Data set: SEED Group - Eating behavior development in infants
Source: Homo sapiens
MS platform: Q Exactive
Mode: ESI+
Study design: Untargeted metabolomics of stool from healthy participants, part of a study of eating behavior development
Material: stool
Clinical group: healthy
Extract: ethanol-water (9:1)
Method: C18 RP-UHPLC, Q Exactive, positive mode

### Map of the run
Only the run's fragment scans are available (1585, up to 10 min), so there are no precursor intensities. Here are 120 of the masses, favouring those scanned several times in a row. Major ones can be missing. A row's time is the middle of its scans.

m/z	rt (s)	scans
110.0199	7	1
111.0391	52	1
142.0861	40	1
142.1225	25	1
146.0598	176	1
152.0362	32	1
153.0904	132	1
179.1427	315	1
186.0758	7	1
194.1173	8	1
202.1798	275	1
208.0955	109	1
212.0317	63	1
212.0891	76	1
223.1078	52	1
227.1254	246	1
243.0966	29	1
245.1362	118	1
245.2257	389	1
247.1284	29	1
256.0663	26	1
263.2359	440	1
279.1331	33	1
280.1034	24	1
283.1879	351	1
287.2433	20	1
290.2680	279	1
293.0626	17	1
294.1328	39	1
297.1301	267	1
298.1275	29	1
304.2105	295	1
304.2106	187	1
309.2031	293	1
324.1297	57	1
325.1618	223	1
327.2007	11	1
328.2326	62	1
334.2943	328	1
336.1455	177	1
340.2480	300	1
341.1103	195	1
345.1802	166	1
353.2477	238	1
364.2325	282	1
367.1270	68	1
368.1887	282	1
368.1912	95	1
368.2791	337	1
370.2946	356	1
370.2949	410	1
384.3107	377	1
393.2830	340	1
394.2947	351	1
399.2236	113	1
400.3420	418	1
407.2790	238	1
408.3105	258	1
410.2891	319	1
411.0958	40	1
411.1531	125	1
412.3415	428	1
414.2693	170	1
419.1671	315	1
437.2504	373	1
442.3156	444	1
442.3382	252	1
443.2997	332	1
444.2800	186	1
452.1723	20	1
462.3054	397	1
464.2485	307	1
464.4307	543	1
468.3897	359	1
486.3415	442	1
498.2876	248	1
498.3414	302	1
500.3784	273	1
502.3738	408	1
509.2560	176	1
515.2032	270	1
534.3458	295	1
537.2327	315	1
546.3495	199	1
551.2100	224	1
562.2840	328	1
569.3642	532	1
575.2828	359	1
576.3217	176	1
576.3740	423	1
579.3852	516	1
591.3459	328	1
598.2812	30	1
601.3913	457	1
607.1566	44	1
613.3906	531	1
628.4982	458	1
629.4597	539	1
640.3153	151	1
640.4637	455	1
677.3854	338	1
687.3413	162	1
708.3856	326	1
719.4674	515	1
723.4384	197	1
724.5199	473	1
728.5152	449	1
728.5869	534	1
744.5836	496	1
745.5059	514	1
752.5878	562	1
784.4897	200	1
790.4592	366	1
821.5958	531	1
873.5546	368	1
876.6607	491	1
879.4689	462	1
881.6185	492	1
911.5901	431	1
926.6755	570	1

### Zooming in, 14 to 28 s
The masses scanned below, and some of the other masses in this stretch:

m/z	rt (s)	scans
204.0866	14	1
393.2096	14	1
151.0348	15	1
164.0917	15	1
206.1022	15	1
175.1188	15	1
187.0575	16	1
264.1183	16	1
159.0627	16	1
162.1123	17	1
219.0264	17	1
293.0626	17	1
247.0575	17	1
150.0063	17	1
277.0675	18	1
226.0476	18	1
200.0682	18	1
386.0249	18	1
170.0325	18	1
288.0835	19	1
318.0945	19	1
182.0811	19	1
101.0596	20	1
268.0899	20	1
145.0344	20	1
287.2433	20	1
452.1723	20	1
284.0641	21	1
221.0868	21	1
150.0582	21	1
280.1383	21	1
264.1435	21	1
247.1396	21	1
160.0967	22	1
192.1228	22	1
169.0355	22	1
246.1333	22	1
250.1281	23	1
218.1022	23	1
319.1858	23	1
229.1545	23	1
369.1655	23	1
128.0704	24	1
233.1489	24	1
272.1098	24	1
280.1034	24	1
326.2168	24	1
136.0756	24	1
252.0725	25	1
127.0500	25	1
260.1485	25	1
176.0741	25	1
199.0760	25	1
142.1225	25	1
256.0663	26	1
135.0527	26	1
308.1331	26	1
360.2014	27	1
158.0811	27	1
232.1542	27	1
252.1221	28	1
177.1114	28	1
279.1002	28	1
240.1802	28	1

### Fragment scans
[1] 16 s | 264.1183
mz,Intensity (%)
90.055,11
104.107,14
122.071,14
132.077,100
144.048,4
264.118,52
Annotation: The ion is C9H18N3O6+. This ion alone may not settle the call.
Fragment ions: 264.118: precursor; 132.077: C4H10N3O2+ (loss of C5H8O4); 122.071: C6H8N3+; 104.107: C5H14NO+ (loss of C4H4N2O5); 90.055: C3H8NO2+ (loss of C6H10N2O4)

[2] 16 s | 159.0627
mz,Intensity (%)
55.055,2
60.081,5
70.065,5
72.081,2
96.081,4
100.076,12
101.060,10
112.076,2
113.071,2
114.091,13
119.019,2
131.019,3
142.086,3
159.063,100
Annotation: Fragments with one fitting formula: 113.071 C5H9N2O+. Formula: undetermined. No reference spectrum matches.

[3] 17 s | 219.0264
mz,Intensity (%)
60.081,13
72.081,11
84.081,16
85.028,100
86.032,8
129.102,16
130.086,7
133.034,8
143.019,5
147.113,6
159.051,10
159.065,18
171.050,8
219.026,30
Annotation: Fragments with one fitting formula: 85.028 C4H5O2+. Formula: undetermined. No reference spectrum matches.

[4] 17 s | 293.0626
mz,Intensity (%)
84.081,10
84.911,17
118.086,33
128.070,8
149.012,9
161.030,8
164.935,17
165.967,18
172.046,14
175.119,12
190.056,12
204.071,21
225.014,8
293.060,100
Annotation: Fragments with one fitting formula: 118.086 C5H12NO2+, 84.081 C5H10N+. Formula: undetermined. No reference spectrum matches.

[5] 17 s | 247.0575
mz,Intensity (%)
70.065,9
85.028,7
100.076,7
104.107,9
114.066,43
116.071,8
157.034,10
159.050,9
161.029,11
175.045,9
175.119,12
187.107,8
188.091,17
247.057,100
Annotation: Fragments with one fitting formula: 116.071 C5H10NO2+, 100.076 C5H10NO+, 85.028 C4H5O2+, 70.065 C4H8N+. Formula: undetermined. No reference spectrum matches.

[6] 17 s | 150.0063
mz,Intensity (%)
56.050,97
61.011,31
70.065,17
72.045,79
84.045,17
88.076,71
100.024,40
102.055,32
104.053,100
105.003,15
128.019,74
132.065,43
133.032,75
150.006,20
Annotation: Formula: undetermined. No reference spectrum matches.

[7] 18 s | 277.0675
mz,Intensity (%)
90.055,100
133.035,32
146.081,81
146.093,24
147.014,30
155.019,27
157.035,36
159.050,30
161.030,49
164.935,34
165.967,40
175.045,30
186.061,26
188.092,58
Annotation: Tentative composition C12H14NaO6+. This ion alone may not settle the call.

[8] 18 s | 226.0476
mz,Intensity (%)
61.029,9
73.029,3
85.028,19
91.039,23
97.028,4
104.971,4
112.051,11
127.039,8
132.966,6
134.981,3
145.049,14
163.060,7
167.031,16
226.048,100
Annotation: Neutral losses: C2H8NO4P to 85.028. Fragments with one fitting formula: 91.039 C3H7O3+, 85.028 C4H5O2+, 73.029 C3H5O2+, 61.029 C2H5O2+. Formula: undetermined. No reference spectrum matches.

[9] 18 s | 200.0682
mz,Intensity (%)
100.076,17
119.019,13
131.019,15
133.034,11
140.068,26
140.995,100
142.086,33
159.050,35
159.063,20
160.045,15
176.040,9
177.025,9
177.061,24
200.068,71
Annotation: Tentative composition C7H15KNO3+. This ion alone may not settle the call.

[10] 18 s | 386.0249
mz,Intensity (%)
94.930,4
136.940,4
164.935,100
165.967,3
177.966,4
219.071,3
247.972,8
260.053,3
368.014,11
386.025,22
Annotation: Reads as inorganic or metal-containing ion.

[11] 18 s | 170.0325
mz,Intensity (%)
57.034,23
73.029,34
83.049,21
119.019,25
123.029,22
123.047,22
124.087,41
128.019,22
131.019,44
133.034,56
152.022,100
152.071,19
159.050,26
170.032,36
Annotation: Tentative composition C4H9KN3O2+. This ion alone may not settle the call. Much of the strong signal is not assigned to this ion.

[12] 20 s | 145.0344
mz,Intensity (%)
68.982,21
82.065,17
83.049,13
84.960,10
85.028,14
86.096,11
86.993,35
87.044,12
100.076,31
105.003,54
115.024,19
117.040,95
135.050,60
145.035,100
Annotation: Likely magnesium adduct ion: MgC4H9O4+.

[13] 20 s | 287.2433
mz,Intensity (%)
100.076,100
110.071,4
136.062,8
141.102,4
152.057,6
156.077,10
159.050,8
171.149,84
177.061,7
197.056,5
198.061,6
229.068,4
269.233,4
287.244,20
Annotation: [M+H]+ of C14H30N4O2; best candidate, uncertain: N1,N12-Diacetylspermine, CC(=O)NCCCNCCCCNCCCNC(C)=O. Likely class: Carboximidic acids and derivatives.
Structure candidates for C14H30N4O2 [M+H]+, most likely first: N1,N12-Diacetylspermine, CC(=O)NCCCNCCCCNCCCNC(C)=O: 0.70; none of these: 0.30
Fragment ions: 287.244: precursor; 269.233: C14H29N4O+ (loss of H2O); 171.149: C9H19N2O+ (loss of C5H12N2O); 156.077: C6H10N3O2+; 141.102: C7H13N2O+ (loss of C7H18N2O); 110.071: C5H8N3+; 100.076: C5H10NO+ (loss of C9H21N3O)

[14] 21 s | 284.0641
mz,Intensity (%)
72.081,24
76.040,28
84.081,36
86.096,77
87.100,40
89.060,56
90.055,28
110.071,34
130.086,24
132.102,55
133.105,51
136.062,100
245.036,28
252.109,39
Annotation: Tentative composition C9H15KN3O5+. This ion alone may not settle the call.
Fragment ions: 132.102: C6H14NO2+ (loss of C3HKN2O3); 130.086: C6H12NO2+ (loss of C3H3KN2O3); 110.071: C5H8N3+ (loss of C4H7KO5); 90.055: C3H8NO2+ (loss of C6H7KN2O3); 89.060: C4H9O2+ (loss of C5H6KN3O3); 86.096: C5H12N+ (loss of C4H3KN2O5); 84.081: C5H10N+ (loss of C4H5KN2O5); 76.040: C2H6NO2+; 72.081: C4H10N+

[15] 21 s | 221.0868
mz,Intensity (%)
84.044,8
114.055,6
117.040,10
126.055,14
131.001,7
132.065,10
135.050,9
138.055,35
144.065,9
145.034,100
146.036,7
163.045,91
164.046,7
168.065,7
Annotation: Formula: undetermined. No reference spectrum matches.

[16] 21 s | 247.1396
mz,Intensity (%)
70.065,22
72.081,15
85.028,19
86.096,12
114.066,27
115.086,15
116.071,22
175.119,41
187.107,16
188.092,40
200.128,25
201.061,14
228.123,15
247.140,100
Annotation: C9H19N4O4+; most likely C9H18N4O4 as [M+H]+. No structure assigned. Likely class: Carboxylic acids and derivatives.
Structure candidates for C9H18N4O4 [M+H]+, most likely first: CC(O)C(=O)NC(CCCNC(=N)N)C(=O)O (in silico): 0.19; Octopine, CC(NC(CCCNC(=N)N)C(=O)O)C(=O)O: 0.05; none of these: 0.76
Fragment ions: 247.140: precursor; 228.123: C9H16N4O3+•; 188.092: C8H14NO4+ (loss of CH5N3); 187.107: C8H15N2O3+ (loss of CH4N2O); 175.119: C6H15N4O2+ (loss of C3H4O2); 116.071: C5H10NO2+ (loss of C4H9N3O2); 115.086: C5H11N2O+ (loss of C4H8N2O3); 114.066: C4H8N3O+ (loss of C5H11NO3); 86.096: C5H12N+ (loss of C4H7N3O4); 85.028: C4H5O2+ (loss of C5H14N4O2); 72.081: C4H10N+ (loss of C5H9N3O4); 70.065: C4H8N+ (loss of C5H11N3O4)

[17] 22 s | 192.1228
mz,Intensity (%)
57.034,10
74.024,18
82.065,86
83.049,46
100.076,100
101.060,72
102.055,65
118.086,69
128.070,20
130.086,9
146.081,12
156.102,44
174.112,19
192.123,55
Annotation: The ion is C8H18NO4+. Likely class: Carboxylic acids and derivatives.
Fragment ions: 192.123: precursor; 174.112: C8H16NO3+ (loss of H2O); 156.102: C8H14NO2+ (loss of 2 H2O); 146.081: C6H12NO3+ (loss of C2H6O); 130.086: C6H12NO2+ (loss of C2H6O2); 128.070: C6H10NO2+; 118.086: C5H12NO2+ (loss of C3H6O2); 102.055: C4H8NO2+ (loss of C4H10O2); 101.060: C5H9O2+ (loss of C3H9NO2); 100.076: C5H10NO+ (loss of C3H8O3); 83.049: C5H7O+; 82.065: C5H8N+; 74.024: C2H4NO2+ (loss of C6H14O2); 57.034: C3H5O+ (loss of C5H13NO3)

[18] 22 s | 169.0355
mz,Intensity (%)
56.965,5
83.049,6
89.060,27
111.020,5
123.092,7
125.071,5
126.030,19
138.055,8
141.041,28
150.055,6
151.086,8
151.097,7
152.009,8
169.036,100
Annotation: [M+H]+ of C5H4N4O3; best candidate, uncertain: Uric acid, O=c1[nH]c(=O)c2[nH]c(O)nc2[nH]1.

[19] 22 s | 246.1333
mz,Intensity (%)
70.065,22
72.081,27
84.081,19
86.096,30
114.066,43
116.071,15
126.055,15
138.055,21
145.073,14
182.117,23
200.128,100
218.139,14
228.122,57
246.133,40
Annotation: C11H20NO5+; most likely C11H19NO5 as [M+H]+. No structure assigned. Likely class: Carboxylic acids and derivatives.
Fragment ions: 246.133: precursor; 228.122: C11H18NO4+ (loss of H2O); 218.139: C10H20NO4+ (loss of CO); 200.128: C10H18NO3+ (loss of CH2O2); 182.117: C10H16NO2+ (loss of CH2O2 + H2O); 126.055: C6H8NO2+ (loss of C5H12O3); 116.071: C5H10NO2+ (loss of C6H10O3); 86.096: C5H12N+ (loss of C6H8O5); 84.081: C5H10N+ (loss of C6H10O5); 72.081: C4H10N+ (loss of C7H10O5); 70.065: C4H8N+ (loss of C7H12O5)

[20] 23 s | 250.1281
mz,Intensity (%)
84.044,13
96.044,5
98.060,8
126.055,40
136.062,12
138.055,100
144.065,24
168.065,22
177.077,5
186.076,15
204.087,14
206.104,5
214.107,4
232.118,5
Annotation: [M+H]+ of C10H19NO6; best candidate, uncertain: CCOC1OC(CO)C(O)C(O)C1NC(C)=O. Likely class: Organooxygen compounds.
Structure candidates for C10H19NO6 [M+H]+, most likely first: CCOC1OC(CO)C(O)C(O)C1NC(C)=O: 0.64; none of these: 0.36
Fragment ions: 232.118: C10H18NO5+ (loss of H2O); 214.107: C10H16NO4+ (loss of 2 H2O); 204.087: C8H14NO5+ (loss of C2H6O); 186.076: C8H12NO4+; 168.065: C8H10NO3+; 144.065: C6H10NO3+ (loss of C4H10O3); 138.055: C7H8NO2+; 126.055: C6H8NO2+; 98.060: C5H8NO+ (loss of C5H12O5); 96.044: C5H6NO+; 84.044: C4H6NO+ (loss of C6H14O5)

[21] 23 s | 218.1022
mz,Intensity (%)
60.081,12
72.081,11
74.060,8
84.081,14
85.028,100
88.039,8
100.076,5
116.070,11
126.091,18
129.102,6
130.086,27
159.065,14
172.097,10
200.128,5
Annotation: C9H16NO5+; most likely C9H15NO5 as [M+H]+. No structure assigned.
Structure candidates for C9H15NO5 [M+H]+, most likely first: 2-(propanoylamino)hexanedioic acid, CCC(=O)NC(CCCC(=O)O)C(=O)O (in silico): 0.07; 2-(butanoylamino)pentanedioic acid, CCCC(=O)NC(CCC(=O)O)C(=O)O: 0.06; 2-acetamido-5-ethoxy-5-oxopentanoic acid, CCOC(=O)CCC(NC(C)=O)C(=O)O: 0.04; (3-carboxy-2-oxaldehydoyloxypropyl)-trimethylazanium, C[N+](C)(C)CC(CC(=O)[O-])OC(=O)C=O: 0.04; none of these: 0.79
Fragment ions: 172.097: C8H14NO3+ (loss of CH2O2); 159.065: C7H11O4+ (loss of C2H5NO); 130.086: C6H12NO2+ (loss of C3H4O3); 126.091: C7H12NO+ (loss of C2H4O4); 116.070: C5H10NO2+ (loss of C4H6O3); 100.076: C5H10NO+ (loss of C4H6O4); 88.039: C3H6NO2+ (loss of C6H10O3); 85.028: C4H5O2+ (loss of C5H11NO3); 84.081: C5H10N+ (loss of C4H6O5); 74.060: C3H8NO+ (loss of C6H8O4); 72.081: C4H10N+ (loss of C5H6O5); 60.081: C3H10N+ (loss of C6H6O5)

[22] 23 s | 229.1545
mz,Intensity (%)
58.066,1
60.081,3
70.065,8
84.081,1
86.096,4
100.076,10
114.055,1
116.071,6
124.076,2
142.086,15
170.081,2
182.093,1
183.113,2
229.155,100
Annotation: [M]+ of C11H21N2O3; best candidate, uncertain: Tmap, CC(C(=O)N1CCCC1C(=O)[O-])[N+](C)(C)C. Likely class: Carboxylic acids and derivatives.
Structure candidates for C11H20N2O3 [M]+, most likely first: Tmap, CC(C(=O)N1CCCC1C(=O)[O-])[N+](C)(C)C: 0.63; none of these: 0.37
Fragment ions: 229.155: precursor; 183.113: C9H15N2O2+ (loss of C2H6O); 170.081: C8H12NO3+ (loss of C3H9N); 142.086: C7H12NO2+ (loss of C4H9NO); 124.076: C7H10NO+ (loss of C4H11NO2); 116.071: C5H10NO2+ (loss of C6H11NO); 114.055: C5H8NO2+ (loss of C6H13NO); 100.076: C5H10NO+ (loss of C6H11NO2); 86.096: C5H12N+ (loss of C6H9NO3); 84.081: C5H10N+ (loss of C6H11NO3); 70.065: C4H8N+ (loss of C7H13NO3); 60.081: C3H10N+ (loss of C8H11NO3); 58.066: C3H8N+ (loss of C8H13NO3)

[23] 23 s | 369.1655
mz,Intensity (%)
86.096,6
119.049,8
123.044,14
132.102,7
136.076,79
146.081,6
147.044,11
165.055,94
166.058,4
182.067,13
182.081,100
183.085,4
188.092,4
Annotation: Tentative composition C17H25N2O7+. Likely class: Carboxylic acids and derivatives.
Fragment ions: 188.092: C8H14NO4+ (loss of C9H11NO3); 182.081: C9H12NO3+ (loss of C8H13NO4); 165.055: C9H9O3+; 147.044: C9H7O2+; 146.081: C6H12NO3+; 136.076: C8H10NO+; 132.102: C6H14NO2+; 123.044: C7H7O2+; 119.049: C8H7O+; 86.096: C5H12N+

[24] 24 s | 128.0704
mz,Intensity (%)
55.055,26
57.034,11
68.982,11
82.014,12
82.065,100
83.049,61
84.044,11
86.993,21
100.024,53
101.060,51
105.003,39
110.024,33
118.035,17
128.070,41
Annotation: C6H10NO2+; most likely C6H9NO2 as [M+H]+. No structure assigned.
Fragment ions: 128.070: precursor; 101.060: C5H9O2+ (loss of HCN); 84.044: C4H6NO+ (loss of C2H4O); 83.049: C5H7O+ (loss of CH3NO); 82.065: C5H8N+ (loss of CH2O2); 57.034: C3H5O+ (loss of C3H5NO); 55.055: C4H7+ (loss of C2H3NO2)

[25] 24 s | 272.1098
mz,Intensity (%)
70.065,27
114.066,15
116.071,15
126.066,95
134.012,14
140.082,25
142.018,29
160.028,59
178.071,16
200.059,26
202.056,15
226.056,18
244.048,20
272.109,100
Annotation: Appears at about the same time as scan 20, and the two masses fit one molecule, C10H19NO6, as [M+H]+ there and [M+Na]+ here. The ion is then C10H19NNaO6+.

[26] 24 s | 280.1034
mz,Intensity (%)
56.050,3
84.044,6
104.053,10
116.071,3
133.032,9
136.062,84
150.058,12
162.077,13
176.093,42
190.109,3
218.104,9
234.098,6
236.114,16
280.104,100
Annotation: Tentatively decoyinine, C=C1OC(CO)(n2cnc3c(N)ncnc32)C(O)C1O or a related isomer (C11H13N5O4, [M+H]+). Likely class: Imidazopyrimidines.
Structure candidates for C11H13N5O4 [M+H]+, most likely first: decoyinine, C=C1OC(CO)(n2cnc3c(N)ncnc32)C(O)C1O: 0.37; Nc1ncnc2c1ncn2C1(C(=O)O)CCC(O)C1O: 0.03; none of these: 0.60
Fragment ions: 280.104: precursor; 236.114: C10H14N5O2+ (loss of CO2); 234.098: C10H12N5O2+ (loss of CH2O2); 218.104: C10H12N5O+ (loss of CH2O3); 176.093: C8H10N5+ (loss of C3H4O4); 162.077: C7H8N5+ (loss of C4H6O4); 136.062: C5H6N5+ (loss of C6H8O4); 84.044: C4H6NO+ (loss of C7H8N4O3)

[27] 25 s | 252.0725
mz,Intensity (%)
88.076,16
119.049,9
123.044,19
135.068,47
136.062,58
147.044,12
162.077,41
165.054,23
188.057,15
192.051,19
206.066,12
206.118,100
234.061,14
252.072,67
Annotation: The ion is C9H10N5O4+. Likely class: Carboxylic acids and derivatives.
Fragment ions: 252.072: precursor; 234.061: C9H8N5O3+ (loss of H2O); 206.066: C8H8N5O2+ (loss of CH2O2); 192.051: C7H6N5O2+ (loss of C2H4O2); 188.057: C8H6N5O+ (loss of CH2O2 + H2O); 162.077: C7H8N5+ (loss of C2H2O4); 136.062: C5H6N5+ (loss of C4H4O4)

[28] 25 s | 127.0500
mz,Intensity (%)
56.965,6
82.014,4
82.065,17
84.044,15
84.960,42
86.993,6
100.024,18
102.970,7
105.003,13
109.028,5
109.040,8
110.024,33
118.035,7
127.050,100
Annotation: Likely Thymine, Cc1cnc(O)nc1O (C5H6N2O2, [M+H]+).

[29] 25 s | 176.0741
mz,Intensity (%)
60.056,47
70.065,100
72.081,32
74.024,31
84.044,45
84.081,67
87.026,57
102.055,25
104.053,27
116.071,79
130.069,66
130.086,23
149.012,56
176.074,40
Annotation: C7H14NO2S+; most likely C7H13NO2S as [M+H]+. No structure assigned.
Fragment ions: 176.074: precursor; 130.086: C6H12NO2+ (loss of CH2S); 130.069: C6H12NS+ (loss of CH2O2); 116.071: C5H10NO2+ (loss of C2H4S); 104.053: C4H10NS+ (loss of C3H4O2); 102.055: C4H8NO2+ (loss of C3H6S); 87.026: C4H7S+ (loss of C3H7NO2); 84.081: C5H10N+ (loss of C2H4O2S); 84.044: C4H6NO+ (loss of C3H8OS); 74.024: C2H4NO2+ (loss of C5H10S); 72.081: C4H10N+ (loss of C3H4O2S); 70.065: C4H8N+ (loss of C3H6O2S)

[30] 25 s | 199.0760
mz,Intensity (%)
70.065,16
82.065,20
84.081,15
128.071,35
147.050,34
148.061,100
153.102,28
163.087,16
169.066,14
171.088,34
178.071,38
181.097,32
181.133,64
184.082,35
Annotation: Neutral losses: CH2O to 169.066. Fragments with one fitting formula: 84.081 C5H10N+, 82.065 C5H8N+, 70.065 C4H8N+. Formula: undetermined. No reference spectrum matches.

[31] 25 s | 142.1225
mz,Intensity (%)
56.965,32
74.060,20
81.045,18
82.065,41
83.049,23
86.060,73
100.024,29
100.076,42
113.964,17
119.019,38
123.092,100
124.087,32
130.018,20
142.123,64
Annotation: C8H16NO+; most likely C8H15NO as [M+H]+. No structure assigned.

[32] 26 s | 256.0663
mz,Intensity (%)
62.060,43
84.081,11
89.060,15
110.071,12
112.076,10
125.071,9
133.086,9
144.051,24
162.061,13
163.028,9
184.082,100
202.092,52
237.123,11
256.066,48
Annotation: Fragments with one fitting formula: 62.060 C2H8NO+. Formula: undetermined. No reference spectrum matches.

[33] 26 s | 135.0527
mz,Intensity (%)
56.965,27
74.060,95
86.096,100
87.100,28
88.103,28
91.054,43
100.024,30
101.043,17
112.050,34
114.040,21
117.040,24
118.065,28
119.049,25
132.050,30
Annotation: Tentative composition C5H8N2NaO+. This ion alone may not settle the call. Much of the strong signal is not assigned to this ion.

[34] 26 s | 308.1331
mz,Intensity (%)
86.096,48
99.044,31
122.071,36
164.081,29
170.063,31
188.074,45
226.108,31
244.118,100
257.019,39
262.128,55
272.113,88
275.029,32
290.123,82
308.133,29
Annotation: The ion is C12H22NO8+.
Fragment ions: 308.133: precursor; 290.123: C12H20NO7+ (loss of H2O); 272.113: C12H18NO6+ (loss of 2 H2O); 262.128: C11H20NO6+ (loss of CH2O2); 244.118: C11H18NO5+ (loss of CH2O2 + H2O); 226.108: C11H16NO4+; 99.044: C5H7O2+; 86.096: C5H12N+

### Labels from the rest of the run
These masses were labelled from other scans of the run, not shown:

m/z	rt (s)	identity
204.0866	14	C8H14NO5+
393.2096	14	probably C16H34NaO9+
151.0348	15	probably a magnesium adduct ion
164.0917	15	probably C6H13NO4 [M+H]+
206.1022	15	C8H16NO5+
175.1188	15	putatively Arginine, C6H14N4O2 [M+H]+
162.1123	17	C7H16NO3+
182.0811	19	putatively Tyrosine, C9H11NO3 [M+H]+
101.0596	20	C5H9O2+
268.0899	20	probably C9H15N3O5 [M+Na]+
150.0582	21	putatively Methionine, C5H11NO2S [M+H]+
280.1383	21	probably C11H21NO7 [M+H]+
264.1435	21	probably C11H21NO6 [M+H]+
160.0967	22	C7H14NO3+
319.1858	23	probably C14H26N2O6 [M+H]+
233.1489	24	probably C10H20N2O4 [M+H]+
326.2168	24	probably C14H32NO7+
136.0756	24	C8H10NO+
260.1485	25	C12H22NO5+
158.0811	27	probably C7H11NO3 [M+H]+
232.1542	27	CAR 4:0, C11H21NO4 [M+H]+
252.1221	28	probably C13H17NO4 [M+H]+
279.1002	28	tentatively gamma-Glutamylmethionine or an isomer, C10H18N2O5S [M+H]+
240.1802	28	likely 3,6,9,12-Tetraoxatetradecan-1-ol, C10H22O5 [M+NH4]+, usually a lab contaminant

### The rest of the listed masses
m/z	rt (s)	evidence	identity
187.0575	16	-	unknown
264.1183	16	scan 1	probably C9H18N3O6+
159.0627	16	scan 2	unknown
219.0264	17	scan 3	unknown
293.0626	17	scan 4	unknown
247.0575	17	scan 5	unknown
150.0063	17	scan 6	unknown
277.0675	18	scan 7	tentatively C12H14NaO6+
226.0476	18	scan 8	unknown
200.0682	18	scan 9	tentatively C7H15KNO3+
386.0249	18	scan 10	probably an inorganic or metal-containing ion
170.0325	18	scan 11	tentatively C4H9KN3O2+ (the spectrum may be mixed)
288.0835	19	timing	probably [M+K]+ of the molecule that gives 250.1281 (tentatively CCOC1OC(CO)C(O)C(O)C1NC(C)=O)
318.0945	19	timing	probably [M+K]+ of the molecule that gives 280.1383 (C11H21NO7)
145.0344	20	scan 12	probably a magnesium adduct ion
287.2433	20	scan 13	tentatively N1,N12-Diacetylspermine, C14H30N4O2 [M+H]+
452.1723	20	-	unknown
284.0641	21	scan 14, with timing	probably [M+K]+ of the molecule that gives 268.0899 (C9H15N3O5)
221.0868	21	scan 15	unknown
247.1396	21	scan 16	probably C9H18N4O4 [M+H]+
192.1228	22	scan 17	C8H18NO4+
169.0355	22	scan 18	tentatively Uric acid, C5H4N4O3 [M+H]+
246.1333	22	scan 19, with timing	probably [M+H-H2O]+ of the molecule that gives 264.1435 (C11H21NO6)
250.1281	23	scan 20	tentatively CCOC1OC(CO)C(O)C(O)C1NC(C)=O, C10H19NO6 [M+H]+
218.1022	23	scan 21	probably C9H15NO5 [M+H]+
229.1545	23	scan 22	tentatively Tmap, C11H21N2O3 [M]+
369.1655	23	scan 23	tentatively C17H25N2O7+
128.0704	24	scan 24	probably C6H9NO2 [M+H]+
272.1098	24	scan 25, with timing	probably [M+Na]+ of the molecule that gives 250.1281 (tentatively CCOC1OC(CO)C(O)C(O)C1NC(C)=O)
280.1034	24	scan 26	tentatively decoyinine or an isomer, C11H13N5O4 [M+H]+
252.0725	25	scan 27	C9H10N5O4+
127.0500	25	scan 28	likely Thymine, C5H6N2O2 [M+H]+
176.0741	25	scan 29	probably C7H13NO2S [M+H]+
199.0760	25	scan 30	unknown
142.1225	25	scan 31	probably C8H15NO [M+H]+
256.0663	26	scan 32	unknown
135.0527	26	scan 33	tentatively C5H8N2NaO+ (the spectrum may be mixed)
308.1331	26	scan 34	C12H22NO8+
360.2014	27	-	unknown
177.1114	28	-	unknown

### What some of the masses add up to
- At 20 s, 2 masses probably come from one molecule, C9H15N3O5: 268.0899 [M+Na]+ and 284.0641 [M+K]+.
- At 21 s, 2 masses probably come from one molecule, C11H21NO7: 280.1383 [M+H]+ and 318.0945 [M+K]+.
- At 21 s, 2 masses probably come from one molecule, C11H21NO6: 264.1435 [M+H]+ and 246.1333 [M+H-H2O]+.
- At 23 s, 3 masses probably come from one molecule, tentatively CCOC1OC(CO)C(O)C(O)C1NC(C)=O (C10H19NO6): 250.1281 [M+H]+, 272.1098 [M+Na]+ and 288.0835 [M+K]+.